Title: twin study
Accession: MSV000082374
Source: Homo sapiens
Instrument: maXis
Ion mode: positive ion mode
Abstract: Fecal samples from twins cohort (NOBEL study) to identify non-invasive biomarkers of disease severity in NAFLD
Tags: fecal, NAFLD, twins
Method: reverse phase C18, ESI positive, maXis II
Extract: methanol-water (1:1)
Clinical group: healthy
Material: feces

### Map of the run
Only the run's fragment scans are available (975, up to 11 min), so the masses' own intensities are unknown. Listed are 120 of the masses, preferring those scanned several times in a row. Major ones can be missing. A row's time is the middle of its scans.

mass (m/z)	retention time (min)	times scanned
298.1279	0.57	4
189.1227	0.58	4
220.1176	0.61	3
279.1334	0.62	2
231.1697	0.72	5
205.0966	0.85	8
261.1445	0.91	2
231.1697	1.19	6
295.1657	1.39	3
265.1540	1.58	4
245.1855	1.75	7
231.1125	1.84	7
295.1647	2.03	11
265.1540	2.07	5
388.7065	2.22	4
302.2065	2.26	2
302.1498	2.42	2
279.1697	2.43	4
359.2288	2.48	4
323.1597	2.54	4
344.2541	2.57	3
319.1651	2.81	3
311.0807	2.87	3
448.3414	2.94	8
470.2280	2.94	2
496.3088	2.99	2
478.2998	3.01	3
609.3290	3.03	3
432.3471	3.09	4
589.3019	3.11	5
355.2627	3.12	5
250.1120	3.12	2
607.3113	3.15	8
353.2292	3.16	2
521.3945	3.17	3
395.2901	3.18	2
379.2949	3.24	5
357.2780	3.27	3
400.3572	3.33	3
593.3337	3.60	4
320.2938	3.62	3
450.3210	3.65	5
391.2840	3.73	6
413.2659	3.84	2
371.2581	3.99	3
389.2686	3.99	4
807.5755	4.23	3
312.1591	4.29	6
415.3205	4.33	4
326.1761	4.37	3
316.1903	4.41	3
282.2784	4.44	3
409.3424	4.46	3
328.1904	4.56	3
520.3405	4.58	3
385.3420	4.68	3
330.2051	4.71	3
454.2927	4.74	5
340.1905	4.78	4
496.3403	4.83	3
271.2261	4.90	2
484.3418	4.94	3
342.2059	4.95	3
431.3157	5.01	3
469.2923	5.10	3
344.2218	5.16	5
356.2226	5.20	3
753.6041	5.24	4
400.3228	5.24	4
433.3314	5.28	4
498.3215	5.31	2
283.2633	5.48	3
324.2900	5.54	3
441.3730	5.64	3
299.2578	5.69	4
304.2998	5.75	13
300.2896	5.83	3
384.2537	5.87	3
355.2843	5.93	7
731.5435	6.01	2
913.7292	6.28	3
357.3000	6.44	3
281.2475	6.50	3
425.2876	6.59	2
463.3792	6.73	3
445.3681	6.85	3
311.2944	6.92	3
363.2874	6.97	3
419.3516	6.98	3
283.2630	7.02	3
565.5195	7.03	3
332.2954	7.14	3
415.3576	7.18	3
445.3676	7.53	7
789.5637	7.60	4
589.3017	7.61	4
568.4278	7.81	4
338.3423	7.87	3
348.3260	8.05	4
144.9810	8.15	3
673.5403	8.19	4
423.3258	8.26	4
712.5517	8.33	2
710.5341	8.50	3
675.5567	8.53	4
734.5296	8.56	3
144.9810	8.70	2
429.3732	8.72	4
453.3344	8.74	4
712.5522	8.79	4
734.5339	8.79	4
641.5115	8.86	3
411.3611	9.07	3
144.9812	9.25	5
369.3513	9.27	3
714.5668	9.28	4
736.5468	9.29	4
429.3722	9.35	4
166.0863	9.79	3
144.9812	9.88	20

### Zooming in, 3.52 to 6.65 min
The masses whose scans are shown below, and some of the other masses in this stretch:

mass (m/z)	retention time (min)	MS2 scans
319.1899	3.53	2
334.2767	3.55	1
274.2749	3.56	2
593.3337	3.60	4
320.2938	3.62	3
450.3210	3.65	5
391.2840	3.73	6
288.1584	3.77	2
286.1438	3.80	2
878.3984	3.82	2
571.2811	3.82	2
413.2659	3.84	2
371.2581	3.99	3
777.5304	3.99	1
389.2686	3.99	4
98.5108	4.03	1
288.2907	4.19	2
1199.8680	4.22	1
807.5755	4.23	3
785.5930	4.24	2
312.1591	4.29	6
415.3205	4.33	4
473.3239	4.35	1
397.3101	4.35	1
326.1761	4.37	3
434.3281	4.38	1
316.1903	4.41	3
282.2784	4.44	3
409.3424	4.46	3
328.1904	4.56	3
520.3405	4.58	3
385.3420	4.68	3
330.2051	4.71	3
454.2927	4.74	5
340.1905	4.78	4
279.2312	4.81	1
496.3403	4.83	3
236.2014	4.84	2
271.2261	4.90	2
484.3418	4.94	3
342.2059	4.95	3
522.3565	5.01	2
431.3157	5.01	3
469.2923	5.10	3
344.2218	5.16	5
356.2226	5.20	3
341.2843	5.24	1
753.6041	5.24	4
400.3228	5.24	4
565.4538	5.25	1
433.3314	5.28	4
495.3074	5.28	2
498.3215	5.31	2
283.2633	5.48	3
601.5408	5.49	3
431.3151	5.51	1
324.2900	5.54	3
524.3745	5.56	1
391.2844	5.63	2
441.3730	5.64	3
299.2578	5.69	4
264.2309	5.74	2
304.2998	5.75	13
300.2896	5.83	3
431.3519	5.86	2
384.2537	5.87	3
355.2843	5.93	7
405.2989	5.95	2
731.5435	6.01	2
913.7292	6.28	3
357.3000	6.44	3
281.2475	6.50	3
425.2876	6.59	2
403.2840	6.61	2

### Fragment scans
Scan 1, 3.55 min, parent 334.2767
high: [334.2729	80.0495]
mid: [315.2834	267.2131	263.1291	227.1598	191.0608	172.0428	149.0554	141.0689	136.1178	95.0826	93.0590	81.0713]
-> Low-mass fragments fit 80.0495 C5H6N+.

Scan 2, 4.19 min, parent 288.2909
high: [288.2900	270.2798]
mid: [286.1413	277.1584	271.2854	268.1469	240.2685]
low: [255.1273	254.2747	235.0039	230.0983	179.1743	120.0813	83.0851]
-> The ion is C17H38NO2+. This scan alone may not settle the call.

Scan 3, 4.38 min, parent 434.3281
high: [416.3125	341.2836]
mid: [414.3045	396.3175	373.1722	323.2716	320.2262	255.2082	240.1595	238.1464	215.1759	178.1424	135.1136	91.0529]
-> Tentatively Glycolithocholic acid, CC(CCC(=O)NCC(=O)O)C1CCC2C3CCC4CC(O)CCC4(C)C3CCC12C or a related isomer (C26H43NO4, [M+H]+).

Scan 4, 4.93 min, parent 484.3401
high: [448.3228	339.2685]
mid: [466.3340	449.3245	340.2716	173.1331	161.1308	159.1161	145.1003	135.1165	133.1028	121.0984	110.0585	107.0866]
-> Best ion formula, uncertain: C30H46NO4+.

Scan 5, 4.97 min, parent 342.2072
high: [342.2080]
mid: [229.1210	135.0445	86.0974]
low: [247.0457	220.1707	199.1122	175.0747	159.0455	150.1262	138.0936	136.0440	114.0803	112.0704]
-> Low-mass fragments fit 150.1262 C10H16N+.

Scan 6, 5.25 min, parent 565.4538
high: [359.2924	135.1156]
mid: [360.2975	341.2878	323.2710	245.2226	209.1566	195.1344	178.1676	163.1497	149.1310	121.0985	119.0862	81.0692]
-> Low-mass fragments fit 149.1310 C11H17+, 135.1156 C10H15+, 81.0692 C6H9+.

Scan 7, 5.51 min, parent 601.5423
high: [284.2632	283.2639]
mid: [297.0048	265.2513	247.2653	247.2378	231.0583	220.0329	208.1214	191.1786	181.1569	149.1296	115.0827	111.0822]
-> Best ion formula, uncertain: C36H73O6+. This scan alone may not settle the call.

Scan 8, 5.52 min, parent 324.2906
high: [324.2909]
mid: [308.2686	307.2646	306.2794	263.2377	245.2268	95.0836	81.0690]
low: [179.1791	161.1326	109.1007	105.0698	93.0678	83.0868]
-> Neutral losses: H2O to 306.2794. Low-mass fragments fit 109.1007 C8H13+, 105.0698 C8H9+, 81.0690 C6H9+.

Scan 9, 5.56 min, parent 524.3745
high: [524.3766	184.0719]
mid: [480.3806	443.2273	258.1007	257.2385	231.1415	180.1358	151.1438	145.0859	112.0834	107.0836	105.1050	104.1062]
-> Low-mass fragments fit 145.0859 C7H13O3+, 104.1062 C5H14NO+. Often a marker: 104.1062 (choline); isomers are possible.

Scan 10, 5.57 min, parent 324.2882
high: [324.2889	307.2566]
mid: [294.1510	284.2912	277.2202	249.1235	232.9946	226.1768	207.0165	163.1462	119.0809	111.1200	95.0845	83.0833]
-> Best ion formula, uncertain: C20H38NO2+.

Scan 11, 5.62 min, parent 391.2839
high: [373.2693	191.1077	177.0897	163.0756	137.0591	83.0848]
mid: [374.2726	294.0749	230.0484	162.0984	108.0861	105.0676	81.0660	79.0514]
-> The ion is C24H39O4+.

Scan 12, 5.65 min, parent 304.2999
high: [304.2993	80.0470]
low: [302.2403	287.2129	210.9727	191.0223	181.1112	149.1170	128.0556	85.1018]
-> Best ion formula, uncertain: C21H38N+.

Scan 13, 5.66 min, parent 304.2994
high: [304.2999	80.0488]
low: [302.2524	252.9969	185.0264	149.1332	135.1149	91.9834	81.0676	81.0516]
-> The ion is C21H38N+. This scan alone may not settle the call. Estimated probability 0.98.
Peaks: 304.2999: C21H38N+ precursor; 80.0488: C5H6N+

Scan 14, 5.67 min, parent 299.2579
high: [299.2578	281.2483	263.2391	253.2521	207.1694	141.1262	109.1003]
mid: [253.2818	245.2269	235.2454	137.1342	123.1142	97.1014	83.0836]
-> The ion is C18H35O3+.

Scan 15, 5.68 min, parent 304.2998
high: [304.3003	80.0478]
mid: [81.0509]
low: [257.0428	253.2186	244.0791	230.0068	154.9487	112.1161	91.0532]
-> The ion is C21H38N+. This scan alone may not settle the call.

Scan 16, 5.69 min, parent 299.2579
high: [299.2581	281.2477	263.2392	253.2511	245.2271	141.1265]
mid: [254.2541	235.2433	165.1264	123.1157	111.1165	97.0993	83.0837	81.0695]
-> C18H35O3+; most likely C18H34O3 as [M+H]+. No structure assigned. Estimated probability 0.88.
Structure candidates for C18H34O3 [M+H]+, most likely first: 10-Oxooctadecanoic acid, CCCCCCCCC(=O)CCCCCCCCC(=O)O: 26%; FA 18:1+1O, CCCCCCCCC1OC1CCCCCCCC(=O)O: 5%; other: 69%
Peaks: 299.2581: C18H35O3+ precursor; 281.2477: C18H33O2+; 253.2511: C17H33O+; 141.1265: C9H17O+; 123.1157: C9H15+; 111.1165: C8H15+; 81.0695: C6H9+

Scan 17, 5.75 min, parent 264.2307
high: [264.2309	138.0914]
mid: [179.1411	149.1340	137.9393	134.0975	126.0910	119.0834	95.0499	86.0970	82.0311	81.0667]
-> Low-mass fragments fit 138.0914 C8H12NO+, 126.0910 C7H12NO+, 86.0970 C5H12N+. Often a marker: 86.0970 (leucine or isoleucine immonium); isomers are possible.

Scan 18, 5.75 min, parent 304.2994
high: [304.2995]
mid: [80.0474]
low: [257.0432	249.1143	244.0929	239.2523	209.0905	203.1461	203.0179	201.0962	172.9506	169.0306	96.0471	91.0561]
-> Best ion formula, uncertain: C21H38N+. This scan alone may not settle the call.

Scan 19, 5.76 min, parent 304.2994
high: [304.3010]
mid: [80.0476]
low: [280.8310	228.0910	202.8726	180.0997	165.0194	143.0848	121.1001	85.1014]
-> Low-mass fragments fit 121.1001 C9H13+, 85.1014 C6H13+.

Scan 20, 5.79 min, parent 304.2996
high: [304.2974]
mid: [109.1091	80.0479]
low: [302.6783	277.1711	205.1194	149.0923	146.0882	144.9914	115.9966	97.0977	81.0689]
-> Best ion formula, uncertain: C21H38N+.

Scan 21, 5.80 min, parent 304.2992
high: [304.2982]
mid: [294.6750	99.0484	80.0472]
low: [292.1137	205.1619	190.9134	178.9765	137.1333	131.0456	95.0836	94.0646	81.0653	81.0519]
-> Best ion formula, uncertain: C21H38N+.

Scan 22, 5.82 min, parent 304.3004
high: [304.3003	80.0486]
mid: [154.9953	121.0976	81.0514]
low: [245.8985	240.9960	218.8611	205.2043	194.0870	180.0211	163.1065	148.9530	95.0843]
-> Best ion formula, uncertain: C21H38N+. Estimated probability 0.89. Likely class: Pyridines and derivatives.
Peaks: 304.3003: C21H38N+ precursor; 95.0843: C7H11+; 80.0486: C5H6N+

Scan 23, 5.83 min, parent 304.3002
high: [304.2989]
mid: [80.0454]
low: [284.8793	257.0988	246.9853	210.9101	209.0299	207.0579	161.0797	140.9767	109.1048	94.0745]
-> Best ion formula, uncertain: C21H38N+.

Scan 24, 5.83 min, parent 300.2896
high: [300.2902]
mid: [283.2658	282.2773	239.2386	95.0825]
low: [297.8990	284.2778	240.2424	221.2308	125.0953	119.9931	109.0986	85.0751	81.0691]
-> The ion is C18H38NO2+.

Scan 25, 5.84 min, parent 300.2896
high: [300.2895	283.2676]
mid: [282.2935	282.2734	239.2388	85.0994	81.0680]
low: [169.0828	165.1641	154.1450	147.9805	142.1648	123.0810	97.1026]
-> The ion is C18H38NO2+.

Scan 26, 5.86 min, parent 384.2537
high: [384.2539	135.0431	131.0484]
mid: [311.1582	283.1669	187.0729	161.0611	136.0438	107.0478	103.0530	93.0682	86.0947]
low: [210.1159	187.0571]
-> The ion is C24H34NO3+. This scan alone may not settle the call. Estimated probability 0.98.
Peaks: 384.2539: C24H34NO3+ precursor; 283.1669: C19H23O2+; 135.0431: C8H7O2+; 131.0484: C9H7O+; 107.0478: C7H7O+; 103.0530: C8H7+

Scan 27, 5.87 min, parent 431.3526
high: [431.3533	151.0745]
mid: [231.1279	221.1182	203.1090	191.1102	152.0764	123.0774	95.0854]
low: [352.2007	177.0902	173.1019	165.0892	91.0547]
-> Best ion formula, uncertain: C28H47O3+. This scan alone may not settle the call. Estimated probability 0.88.
Peaks: 431.3533: C28H47O3+ precursor; 177.0902: C11H13O2+; 165.0892: C10H13O2+; 151.0745: C9H11O2+; 95.0854: C7H11+; 91.0547: C7H7+

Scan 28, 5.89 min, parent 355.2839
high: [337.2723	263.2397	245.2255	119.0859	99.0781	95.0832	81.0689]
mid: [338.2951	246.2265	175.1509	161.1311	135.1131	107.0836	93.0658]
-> The ion is C21H39O4+. Some main peaks are unassigned, so the spectrum may be mixed.

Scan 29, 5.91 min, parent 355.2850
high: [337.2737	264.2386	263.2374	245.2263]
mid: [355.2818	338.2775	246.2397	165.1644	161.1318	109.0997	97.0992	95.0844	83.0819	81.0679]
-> The ion is C21H39O4+. This scan alone may not settle the call.

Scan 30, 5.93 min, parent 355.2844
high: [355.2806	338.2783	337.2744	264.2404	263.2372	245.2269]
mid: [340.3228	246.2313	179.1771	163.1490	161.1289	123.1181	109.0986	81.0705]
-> The ion is C21H39O4+. This scan alone may not settle the call.

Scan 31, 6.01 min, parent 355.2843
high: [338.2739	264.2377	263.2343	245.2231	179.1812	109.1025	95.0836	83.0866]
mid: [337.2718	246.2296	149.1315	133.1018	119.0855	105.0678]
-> The ion is C21H39O4+. This scan alone may not settle the call.

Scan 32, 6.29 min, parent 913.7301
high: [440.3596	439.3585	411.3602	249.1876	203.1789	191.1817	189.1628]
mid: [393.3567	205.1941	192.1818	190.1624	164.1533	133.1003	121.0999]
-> Best ion formula, uncertain: C60H97O6+. Another ion of the same compound would help confirm this.

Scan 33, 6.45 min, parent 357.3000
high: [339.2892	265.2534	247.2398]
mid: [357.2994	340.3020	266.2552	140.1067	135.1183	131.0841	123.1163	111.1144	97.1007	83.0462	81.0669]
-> A weak lead: MG 18:1, C21H40O4, [M+H]+. Estimated probability 0.58.
Peaks: 357.2994: C21H41O4+ precursor; 339.2892: C21H39O3+; 247.2398: C18H31+; 131.0841: C10H11+; 123.1163: C9H15+; 97.1007: C7H13+

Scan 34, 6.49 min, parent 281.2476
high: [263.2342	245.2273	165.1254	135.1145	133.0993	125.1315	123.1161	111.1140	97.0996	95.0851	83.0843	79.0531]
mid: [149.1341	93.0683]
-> The ion is C18H33O2+. This scan alone may not settle the call. Some main peaks are unassigned, so the spectrum may be mixed.

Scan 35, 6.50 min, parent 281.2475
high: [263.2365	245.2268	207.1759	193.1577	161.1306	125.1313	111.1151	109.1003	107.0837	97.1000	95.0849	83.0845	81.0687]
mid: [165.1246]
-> C18H33O2+; most likely C18H32O2 as [M+H]+. No structure assigned. Estimated probability 0.84.
Peaks: 263.2365: C18H31O+; 193.1577: C13H21O+; 125.1313: C9H17+; 109.1003: C8H13+; 97.1000: C7H13+; 95.0849: C7H11+; 83.0845: C6H11+; 81.0687: C6H9+

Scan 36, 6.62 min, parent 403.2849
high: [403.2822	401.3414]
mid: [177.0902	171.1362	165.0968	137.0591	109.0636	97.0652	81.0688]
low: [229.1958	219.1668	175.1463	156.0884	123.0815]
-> Best ion formula, uncertain: C25H39O4+.

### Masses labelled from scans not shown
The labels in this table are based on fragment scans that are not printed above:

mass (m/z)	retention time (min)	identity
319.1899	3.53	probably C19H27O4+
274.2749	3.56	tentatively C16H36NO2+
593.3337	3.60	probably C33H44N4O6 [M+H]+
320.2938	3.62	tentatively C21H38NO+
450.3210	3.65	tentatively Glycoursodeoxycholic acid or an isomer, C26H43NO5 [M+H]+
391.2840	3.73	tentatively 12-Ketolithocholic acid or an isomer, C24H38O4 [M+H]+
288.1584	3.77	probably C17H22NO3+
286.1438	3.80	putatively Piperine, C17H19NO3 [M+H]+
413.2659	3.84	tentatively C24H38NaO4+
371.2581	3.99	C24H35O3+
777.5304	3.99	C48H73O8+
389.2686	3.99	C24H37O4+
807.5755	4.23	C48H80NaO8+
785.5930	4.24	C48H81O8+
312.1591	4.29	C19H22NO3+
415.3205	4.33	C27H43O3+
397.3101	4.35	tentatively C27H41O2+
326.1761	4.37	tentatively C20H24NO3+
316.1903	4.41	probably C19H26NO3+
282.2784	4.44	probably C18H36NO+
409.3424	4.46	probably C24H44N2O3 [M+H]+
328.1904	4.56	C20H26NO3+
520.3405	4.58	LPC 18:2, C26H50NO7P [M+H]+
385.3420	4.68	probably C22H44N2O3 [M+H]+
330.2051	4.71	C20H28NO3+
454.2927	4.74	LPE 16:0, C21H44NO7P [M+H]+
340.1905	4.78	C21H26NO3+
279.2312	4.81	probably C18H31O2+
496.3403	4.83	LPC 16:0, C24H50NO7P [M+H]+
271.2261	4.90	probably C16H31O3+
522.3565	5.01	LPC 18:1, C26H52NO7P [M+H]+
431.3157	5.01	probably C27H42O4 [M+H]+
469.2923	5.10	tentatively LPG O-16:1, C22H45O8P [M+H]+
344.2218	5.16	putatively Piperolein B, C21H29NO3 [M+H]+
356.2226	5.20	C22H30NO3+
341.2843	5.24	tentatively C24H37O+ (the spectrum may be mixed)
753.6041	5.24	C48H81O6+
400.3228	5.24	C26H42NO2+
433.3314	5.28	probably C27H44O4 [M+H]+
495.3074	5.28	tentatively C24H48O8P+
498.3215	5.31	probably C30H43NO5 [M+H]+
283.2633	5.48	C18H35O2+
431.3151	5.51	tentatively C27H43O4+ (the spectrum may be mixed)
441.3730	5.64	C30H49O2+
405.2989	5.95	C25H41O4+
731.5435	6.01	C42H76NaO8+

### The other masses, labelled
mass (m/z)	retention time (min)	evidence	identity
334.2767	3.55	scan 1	no label
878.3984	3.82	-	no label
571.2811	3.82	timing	probably [2M+H]+ of the molecule that gives 286.1438 (putatively Piperine)
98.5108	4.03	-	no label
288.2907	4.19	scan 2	probably C17H38NO2+
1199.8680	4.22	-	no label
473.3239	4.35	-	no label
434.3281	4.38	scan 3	tentatively Glycolithocholic acid or an isomer, C26H43NO4 [M+H]+
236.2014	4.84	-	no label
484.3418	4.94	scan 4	tentatively C30H46NO4+
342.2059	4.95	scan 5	no label
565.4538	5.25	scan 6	no label
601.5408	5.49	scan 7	tentatively C36H73O6+
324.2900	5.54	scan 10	tentatively C20H38NO2+
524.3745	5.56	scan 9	no label
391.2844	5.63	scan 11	probably C24H39O4+
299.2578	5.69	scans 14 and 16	probably C18H34O3 [M+H]+
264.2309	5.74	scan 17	no label
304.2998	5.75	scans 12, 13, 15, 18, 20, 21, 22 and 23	tentatively C21H38N+
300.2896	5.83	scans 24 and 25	probably C18H38NO2+
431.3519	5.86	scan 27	tentatively C28H47O3+
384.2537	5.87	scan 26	probably C24H34NO3+
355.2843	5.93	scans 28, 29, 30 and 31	probably C21H39O4+ (the spectrum may be mixed)
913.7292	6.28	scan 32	tentatively C60H97O6+
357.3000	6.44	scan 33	tentatively MG 18:1, C21H40O4 [M+H]+
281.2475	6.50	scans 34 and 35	probably C18H32O2 [M+H]+
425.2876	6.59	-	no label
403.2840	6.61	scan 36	tentatively C25H39O4+

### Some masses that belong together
- At 3.80 min, 2 masses probably come from one molecule, putatively Piperine (C17H19NO3): 286.1438 [M+H]+ and 571.2811 [2M+H]+.